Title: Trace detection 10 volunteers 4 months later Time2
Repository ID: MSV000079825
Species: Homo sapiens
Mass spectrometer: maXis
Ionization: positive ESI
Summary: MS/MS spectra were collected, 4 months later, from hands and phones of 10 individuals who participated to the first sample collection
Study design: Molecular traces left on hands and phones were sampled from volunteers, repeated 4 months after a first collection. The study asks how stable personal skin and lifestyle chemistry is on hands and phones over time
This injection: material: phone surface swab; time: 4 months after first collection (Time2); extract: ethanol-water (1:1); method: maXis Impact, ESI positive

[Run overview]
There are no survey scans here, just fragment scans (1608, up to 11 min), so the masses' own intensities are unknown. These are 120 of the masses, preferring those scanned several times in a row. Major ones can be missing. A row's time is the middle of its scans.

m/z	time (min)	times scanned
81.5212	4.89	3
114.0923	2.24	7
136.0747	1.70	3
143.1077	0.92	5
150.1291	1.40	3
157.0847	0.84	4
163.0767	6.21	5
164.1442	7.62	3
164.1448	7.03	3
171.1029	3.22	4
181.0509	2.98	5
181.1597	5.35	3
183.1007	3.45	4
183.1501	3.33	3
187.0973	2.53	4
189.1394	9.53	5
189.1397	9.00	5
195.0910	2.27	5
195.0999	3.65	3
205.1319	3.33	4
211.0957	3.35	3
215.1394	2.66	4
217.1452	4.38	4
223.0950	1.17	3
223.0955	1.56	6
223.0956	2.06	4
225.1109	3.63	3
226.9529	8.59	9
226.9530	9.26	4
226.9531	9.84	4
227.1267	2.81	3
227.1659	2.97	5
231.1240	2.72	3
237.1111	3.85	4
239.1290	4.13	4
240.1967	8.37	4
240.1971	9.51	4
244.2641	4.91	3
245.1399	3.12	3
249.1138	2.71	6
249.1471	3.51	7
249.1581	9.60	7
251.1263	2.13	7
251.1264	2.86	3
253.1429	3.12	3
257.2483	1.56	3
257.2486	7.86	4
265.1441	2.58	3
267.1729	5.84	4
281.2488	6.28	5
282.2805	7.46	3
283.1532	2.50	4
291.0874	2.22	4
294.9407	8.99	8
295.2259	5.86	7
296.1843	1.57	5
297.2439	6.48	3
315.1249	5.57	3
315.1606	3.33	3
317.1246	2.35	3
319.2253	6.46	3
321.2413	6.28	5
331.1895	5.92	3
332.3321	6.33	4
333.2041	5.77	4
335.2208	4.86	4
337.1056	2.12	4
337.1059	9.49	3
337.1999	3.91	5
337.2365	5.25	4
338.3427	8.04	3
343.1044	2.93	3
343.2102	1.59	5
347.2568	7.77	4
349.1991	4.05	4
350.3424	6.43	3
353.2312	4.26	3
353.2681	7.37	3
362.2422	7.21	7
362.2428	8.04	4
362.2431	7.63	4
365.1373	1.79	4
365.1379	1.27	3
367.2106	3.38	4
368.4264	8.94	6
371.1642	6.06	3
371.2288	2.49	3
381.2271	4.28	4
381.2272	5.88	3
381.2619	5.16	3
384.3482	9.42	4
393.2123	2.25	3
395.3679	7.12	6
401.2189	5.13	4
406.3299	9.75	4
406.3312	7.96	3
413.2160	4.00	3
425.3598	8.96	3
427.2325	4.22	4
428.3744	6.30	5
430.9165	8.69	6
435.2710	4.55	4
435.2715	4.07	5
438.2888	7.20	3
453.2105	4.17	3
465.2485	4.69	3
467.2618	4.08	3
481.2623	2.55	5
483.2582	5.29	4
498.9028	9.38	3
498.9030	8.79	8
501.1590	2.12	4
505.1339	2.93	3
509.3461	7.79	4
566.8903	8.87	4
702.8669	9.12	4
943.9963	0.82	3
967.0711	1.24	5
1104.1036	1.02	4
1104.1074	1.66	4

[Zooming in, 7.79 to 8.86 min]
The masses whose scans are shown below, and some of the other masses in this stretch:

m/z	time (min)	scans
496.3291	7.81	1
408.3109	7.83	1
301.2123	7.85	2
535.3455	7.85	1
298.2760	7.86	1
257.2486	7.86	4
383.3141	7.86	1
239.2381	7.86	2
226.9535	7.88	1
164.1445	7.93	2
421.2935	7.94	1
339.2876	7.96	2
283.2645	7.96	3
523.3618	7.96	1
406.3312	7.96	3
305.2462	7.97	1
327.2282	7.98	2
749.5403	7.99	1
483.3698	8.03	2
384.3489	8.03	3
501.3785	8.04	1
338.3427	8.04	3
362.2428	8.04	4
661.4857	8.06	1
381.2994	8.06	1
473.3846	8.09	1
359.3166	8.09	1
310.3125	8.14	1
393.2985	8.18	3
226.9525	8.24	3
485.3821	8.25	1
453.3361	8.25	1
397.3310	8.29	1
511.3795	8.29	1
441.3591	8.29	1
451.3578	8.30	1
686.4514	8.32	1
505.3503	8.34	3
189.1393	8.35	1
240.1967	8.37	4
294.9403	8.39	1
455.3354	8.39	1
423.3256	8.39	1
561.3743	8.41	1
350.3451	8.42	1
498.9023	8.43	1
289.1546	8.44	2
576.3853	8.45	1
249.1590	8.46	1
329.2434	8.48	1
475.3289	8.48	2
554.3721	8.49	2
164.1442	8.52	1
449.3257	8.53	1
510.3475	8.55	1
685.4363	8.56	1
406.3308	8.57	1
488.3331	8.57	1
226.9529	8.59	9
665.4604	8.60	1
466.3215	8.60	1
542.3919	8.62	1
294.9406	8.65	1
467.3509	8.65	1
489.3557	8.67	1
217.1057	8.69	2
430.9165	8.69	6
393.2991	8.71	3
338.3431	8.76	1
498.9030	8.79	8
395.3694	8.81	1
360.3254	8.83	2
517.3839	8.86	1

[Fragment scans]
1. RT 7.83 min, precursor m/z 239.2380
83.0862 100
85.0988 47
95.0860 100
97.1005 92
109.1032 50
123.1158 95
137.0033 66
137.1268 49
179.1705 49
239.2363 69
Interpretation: Ion formula probably C16H31O+.
Peak formulas, by exact mass:
  239.2363 C16H31O+ (precursor)
  123.1158 C9H15+
  97.1005 C7H13+
  95.0860 C7H11+
  83.0862 C6H11+

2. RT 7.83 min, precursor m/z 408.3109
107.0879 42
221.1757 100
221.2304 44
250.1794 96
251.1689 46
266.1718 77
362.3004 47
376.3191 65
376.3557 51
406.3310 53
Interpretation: Ion formula probably C24H42NO4+.

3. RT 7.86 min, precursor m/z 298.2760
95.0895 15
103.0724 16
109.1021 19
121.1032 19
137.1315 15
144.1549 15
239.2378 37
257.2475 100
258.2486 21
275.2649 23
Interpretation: Ion formula probably C18H36NO2+. Some main peaks are unassigned, so the spectrum may be mixed.

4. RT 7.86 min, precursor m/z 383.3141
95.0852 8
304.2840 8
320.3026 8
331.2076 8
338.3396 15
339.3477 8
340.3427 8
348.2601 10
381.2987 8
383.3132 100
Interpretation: Ion formula probably C21H44NaO4+. This ion alone may not settle the call.

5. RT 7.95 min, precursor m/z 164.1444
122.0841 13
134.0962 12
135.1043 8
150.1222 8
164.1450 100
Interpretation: Ion formula probably C11H18N+.

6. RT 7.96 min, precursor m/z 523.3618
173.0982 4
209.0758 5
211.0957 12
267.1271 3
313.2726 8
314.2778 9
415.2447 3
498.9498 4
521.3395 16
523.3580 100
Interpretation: Ion formula probably C28H52NaO7+. This ion alone may not settle the call.

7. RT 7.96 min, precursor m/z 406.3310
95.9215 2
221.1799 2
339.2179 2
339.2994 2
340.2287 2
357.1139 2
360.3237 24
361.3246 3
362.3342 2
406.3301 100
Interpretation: Ion formula probably C23H45NNaO3+. This ion alone may not settle the call.
Peak formulas, by exact mass:
  406.3301 C23H45NNaO3+ (precursor)
  360.3237 C22H43NNaO+

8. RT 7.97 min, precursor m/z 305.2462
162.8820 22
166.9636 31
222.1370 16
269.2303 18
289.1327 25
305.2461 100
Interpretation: Composition C18H34NaO2+; not identified further. This ion alone may not settle the call.

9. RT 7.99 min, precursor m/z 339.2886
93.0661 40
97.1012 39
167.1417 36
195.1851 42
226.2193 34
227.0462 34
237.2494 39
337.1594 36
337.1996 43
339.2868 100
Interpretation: Ion formula probably C19H40NaO3+. This ion alone may not settle the call. Some main peaks are unassigned, so the spectrum may be mixed.

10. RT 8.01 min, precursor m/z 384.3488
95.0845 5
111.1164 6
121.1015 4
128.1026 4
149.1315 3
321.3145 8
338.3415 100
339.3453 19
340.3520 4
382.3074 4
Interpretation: Ion formula probably C23H46NO3+.
Peak formulas, by exact mass:
  338.3415 C22H44NO+
  321.3145 C22H41O+
  111.1164 C8H15+
  95.0845 C7H11+

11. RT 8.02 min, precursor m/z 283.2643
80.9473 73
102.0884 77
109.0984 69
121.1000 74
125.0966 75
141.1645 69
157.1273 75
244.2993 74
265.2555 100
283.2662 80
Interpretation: Ion formula probably C18H35O2+. Some main peaks are unassigned, so the spectrum may be mixed.

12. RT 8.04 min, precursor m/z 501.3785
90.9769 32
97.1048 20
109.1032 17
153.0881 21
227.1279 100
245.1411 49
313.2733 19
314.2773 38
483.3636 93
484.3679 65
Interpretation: Composition C28H53O7+; not identified further. This scan alone may not settle the call. Some main peaks are unassigned, so the spectrum may be mixed.

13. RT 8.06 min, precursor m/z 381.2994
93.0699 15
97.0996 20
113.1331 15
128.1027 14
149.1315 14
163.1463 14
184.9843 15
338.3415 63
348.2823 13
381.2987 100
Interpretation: Ion formula probably C21H42NaO4+. This ion alone may not settle the call.

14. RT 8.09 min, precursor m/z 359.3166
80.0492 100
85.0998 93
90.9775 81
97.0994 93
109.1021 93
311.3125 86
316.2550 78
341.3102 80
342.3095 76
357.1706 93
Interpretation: Ion formula probably C21H43O4+. This scan alone may not settle the call.

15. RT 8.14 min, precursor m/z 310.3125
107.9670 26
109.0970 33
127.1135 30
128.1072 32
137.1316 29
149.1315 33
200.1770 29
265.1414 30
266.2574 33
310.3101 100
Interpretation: Ion formula probably C20H40NO+.
Peak formulas, by exact mass:
  310.3101 C20H40NO+ (precursor)
  149.1315 C11H17+
  137.1316 C10H17+
  128.1072 C7H14NO+

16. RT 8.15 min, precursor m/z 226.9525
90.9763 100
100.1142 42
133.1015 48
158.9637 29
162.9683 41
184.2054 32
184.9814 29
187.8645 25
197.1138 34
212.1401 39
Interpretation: Likely salt cluster ion. This scan alone may not settle the call.

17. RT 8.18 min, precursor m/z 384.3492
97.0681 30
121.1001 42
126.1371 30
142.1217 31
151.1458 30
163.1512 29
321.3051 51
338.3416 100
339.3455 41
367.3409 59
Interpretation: Ion formula probably C23H46NO3+.

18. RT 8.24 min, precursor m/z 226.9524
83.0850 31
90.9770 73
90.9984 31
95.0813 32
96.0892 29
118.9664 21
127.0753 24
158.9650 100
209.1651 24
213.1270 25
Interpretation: Likely salt cluster ion. This scan alone may not settle the call.

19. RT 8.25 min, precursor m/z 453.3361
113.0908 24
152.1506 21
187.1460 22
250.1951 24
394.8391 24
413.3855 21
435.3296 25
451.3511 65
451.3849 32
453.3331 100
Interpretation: Ion formula probably C30H45O3+. Some main peaks are unassigned, so the spectrum may be mixed.

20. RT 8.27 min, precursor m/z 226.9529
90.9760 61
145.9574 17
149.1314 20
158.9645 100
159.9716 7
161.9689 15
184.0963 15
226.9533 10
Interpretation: Likely salt cluster ion.

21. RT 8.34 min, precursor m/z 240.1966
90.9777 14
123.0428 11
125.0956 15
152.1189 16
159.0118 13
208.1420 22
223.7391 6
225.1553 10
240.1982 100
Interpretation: Ion formula probably C14H26NO2+. This scan alone may not settle the call.

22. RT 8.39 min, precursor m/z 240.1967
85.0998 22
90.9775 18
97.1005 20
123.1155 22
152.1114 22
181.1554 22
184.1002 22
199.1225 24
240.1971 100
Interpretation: Ion formula probably C14H26NO2+. This scan alone may not settle the call.

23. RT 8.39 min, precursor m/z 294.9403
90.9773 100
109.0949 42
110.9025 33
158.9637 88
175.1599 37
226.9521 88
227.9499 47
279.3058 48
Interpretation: Likely salt cluster ion.

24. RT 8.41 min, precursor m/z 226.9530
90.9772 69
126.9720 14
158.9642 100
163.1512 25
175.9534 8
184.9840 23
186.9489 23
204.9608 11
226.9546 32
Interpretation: Likely salt cluster ion. This scan alone may not settle the call.

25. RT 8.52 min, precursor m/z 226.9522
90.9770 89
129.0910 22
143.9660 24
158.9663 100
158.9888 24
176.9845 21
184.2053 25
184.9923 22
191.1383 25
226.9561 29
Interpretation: Likely salt cluster ion.

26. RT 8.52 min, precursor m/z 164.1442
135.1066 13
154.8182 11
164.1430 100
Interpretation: Ion formula probably C11H18N+. This scan alone may not settle the call.

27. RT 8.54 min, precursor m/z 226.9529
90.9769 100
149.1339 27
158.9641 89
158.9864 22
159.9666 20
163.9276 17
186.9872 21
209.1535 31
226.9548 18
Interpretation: Likely salt cluster ion. This scan alone may not settle the call.

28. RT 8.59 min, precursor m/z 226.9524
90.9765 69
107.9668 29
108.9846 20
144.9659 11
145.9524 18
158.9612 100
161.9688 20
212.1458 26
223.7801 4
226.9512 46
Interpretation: Likely salt cluster ion. This scan alone may not settle the call.

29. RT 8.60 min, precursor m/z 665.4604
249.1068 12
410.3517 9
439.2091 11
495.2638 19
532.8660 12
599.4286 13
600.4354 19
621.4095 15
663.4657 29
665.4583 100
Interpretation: Ion formula probably C36H66NaO9+. This spectrum alone may not be enough to confirm it.

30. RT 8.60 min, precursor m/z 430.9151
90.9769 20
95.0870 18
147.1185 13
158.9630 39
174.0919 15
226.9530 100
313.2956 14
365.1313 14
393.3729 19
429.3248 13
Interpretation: Likely salt cluster ion.

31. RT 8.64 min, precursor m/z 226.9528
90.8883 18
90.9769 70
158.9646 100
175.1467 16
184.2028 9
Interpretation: Likely salt cluster ion. This scan alone may not settle the call.

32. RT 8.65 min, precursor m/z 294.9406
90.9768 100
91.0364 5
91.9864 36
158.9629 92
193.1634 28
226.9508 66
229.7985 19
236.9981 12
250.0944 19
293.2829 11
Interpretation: Likely salt cluster ion.

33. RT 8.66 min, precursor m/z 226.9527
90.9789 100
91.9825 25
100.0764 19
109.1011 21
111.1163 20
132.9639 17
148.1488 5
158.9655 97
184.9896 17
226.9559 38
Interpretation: Likely salt cluster ion.

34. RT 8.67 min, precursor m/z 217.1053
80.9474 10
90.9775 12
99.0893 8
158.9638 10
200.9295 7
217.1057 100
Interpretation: Likely inorganic or metal-containing ion. This scan alone may not settle the call.

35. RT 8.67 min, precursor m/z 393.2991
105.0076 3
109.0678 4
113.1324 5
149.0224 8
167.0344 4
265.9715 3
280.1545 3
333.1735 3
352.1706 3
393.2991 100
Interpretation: Ion formula probably C22H42NaO4+. This scan alone may not settle the call.

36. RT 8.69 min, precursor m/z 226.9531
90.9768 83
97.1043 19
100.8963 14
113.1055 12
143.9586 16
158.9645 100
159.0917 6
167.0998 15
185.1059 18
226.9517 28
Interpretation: Likely salt cluster ion. This scan alone may not settle the call.

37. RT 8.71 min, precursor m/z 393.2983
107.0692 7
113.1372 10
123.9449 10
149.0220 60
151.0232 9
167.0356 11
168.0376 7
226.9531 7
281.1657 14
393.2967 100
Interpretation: Ion formula probably C22H42NaO4+. This scan alone may not settle the call.

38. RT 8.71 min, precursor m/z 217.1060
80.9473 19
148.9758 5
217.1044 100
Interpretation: Likely inorganic or metal-containing ion. This scan alone may not settle the call.

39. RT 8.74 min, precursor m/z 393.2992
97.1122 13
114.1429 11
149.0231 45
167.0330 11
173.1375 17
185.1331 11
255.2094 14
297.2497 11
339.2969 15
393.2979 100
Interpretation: Ion formula probably C22H42NaO4+. This scan alone may not settle the call.

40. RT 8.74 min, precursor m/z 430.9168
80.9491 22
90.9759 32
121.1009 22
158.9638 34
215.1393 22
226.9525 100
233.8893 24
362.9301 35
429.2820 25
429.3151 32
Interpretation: Likely salt cluster ion. This scan alone may not settle the call.

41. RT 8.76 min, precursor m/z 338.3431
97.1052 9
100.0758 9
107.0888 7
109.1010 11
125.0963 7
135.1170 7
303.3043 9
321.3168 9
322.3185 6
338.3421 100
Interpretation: Tentatively the lipid FA 22:1 amide (C22H43NO, [M+H]+).
Peak formulas, by exact mass:
  338.3421 C22H44NO+ (precursor)
  321.3168 C22H41O+
  303.3043 C22H39+
  135.1170 C10H15+
  125.0963 C8H13O+
  109.1010 C8H13+
  100.0758 C5H10NO+

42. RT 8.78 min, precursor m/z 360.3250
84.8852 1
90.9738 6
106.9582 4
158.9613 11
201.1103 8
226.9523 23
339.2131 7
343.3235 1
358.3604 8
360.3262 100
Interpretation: Appears at about the same time as scan 41, and together they fit one molecule, C22H43NO, as [M+H]+ there and [M+Na]+ here. So this ion is probably C22H43NNaO+.

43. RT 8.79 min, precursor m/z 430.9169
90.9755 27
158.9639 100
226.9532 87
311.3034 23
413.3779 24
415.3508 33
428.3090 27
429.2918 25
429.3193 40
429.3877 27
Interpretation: Likely salt cluster ion. This scan alone may not settle the call.

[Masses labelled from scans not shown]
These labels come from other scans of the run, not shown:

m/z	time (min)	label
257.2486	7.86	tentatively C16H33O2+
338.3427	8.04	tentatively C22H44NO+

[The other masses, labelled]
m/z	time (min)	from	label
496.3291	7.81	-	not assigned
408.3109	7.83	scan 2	tentatively C24H42NO4+
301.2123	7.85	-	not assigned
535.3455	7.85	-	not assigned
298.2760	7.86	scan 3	tentatively C18H36NO2+ (the spectrum may be mixed)
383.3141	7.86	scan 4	tentatively C21H44NaO4+
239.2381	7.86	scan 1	tentatively C16H31O+
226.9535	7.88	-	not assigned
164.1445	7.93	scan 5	tentatively C11H18N+
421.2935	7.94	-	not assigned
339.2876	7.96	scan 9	tentatively C19H40NaO3+ (the spectrum may be mixed)
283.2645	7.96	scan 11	tentatively C18H35O2+ (the spectrum may be mixed)
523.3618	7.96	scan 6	tentatively C28H52NaO7+
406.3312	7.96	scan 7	tentatively C23H45NNaO3+
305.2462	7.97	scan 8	probably C18H34NaO2+
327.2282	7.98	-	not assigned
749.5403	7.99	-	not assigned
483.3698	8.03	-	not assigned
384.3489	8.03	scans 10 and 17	tentatively C23H46NO3+
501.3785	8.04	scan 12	probably C28H53O7+ (the spectrum may be mixed)
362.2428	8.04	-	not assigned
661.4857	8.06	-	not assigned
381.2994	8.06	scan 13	tentatively C21H42NaO4+
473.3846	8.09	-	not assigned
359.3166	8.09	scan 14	tentatively C21H43O4+
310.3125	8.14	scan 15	tentatively C20H40NO+
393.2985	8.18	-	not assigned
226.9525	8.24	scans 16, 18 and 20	probably a salt cluster ion
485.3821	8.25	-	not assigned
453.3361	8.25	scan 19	tentatively C30H45O3+ (the spectrum may be mixed)
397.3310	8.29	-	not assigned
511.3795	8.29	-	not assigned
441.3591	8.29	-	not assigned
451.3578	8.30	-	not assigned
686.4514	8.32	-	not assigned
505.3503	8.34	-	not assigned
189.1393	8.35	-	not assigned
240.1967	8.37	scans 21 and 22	tentatively C14H26NO2+
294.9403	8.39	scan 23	probably a salt cluster ion
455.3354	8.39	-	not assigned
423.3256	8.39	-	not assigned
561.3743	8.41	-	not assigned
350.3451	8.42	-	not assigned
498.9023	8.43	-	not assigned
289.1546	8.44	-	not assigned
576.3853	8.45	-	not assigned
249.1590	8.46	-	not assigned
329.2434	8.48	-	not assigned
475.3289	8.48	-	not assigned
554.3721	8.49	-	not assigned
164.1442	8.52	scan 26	tentatively C11H18N+
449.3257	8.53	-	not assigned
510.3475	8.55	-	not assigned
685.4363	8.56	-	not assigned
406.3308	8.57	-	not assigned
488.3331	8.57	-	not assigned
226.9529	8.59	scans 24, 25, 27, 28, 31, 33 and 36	probably a salt cluster ion
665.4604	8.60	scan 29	tentatively C36H66NaO9+
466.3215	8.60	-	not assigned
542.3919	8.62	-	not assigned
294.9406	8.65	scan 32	probably a salt cluster ion
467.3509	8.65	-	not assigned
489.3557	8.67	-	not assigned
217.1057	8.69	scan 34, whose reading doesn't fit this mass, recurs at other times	not assigned (perhaps background, or a peak's tail)
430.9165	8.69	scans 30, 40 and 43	probably a salt cluster ion
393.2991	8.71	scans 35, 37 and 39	tentatively C22H42NaO4+
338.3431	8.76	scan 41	tentatively FA 22:1 amide, C22H43NO [M+H]+, usually a lab contaminant
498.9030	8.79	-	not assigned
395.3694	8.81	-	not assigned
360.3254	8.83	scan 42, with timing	probably [M+Na]+ of the molecule that gives 338.3431 (tentatively FA 22:1 amide), usually a lab contaminant
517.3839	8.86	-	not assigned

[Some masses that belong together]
- At 8.76 min, 2 masses probably come from one molecule, tentatively FA 22:1 amide (C22H43NO), usually a lab contaminant: 338.3431 [M+H]+ and 360.3254 [M+Na]+.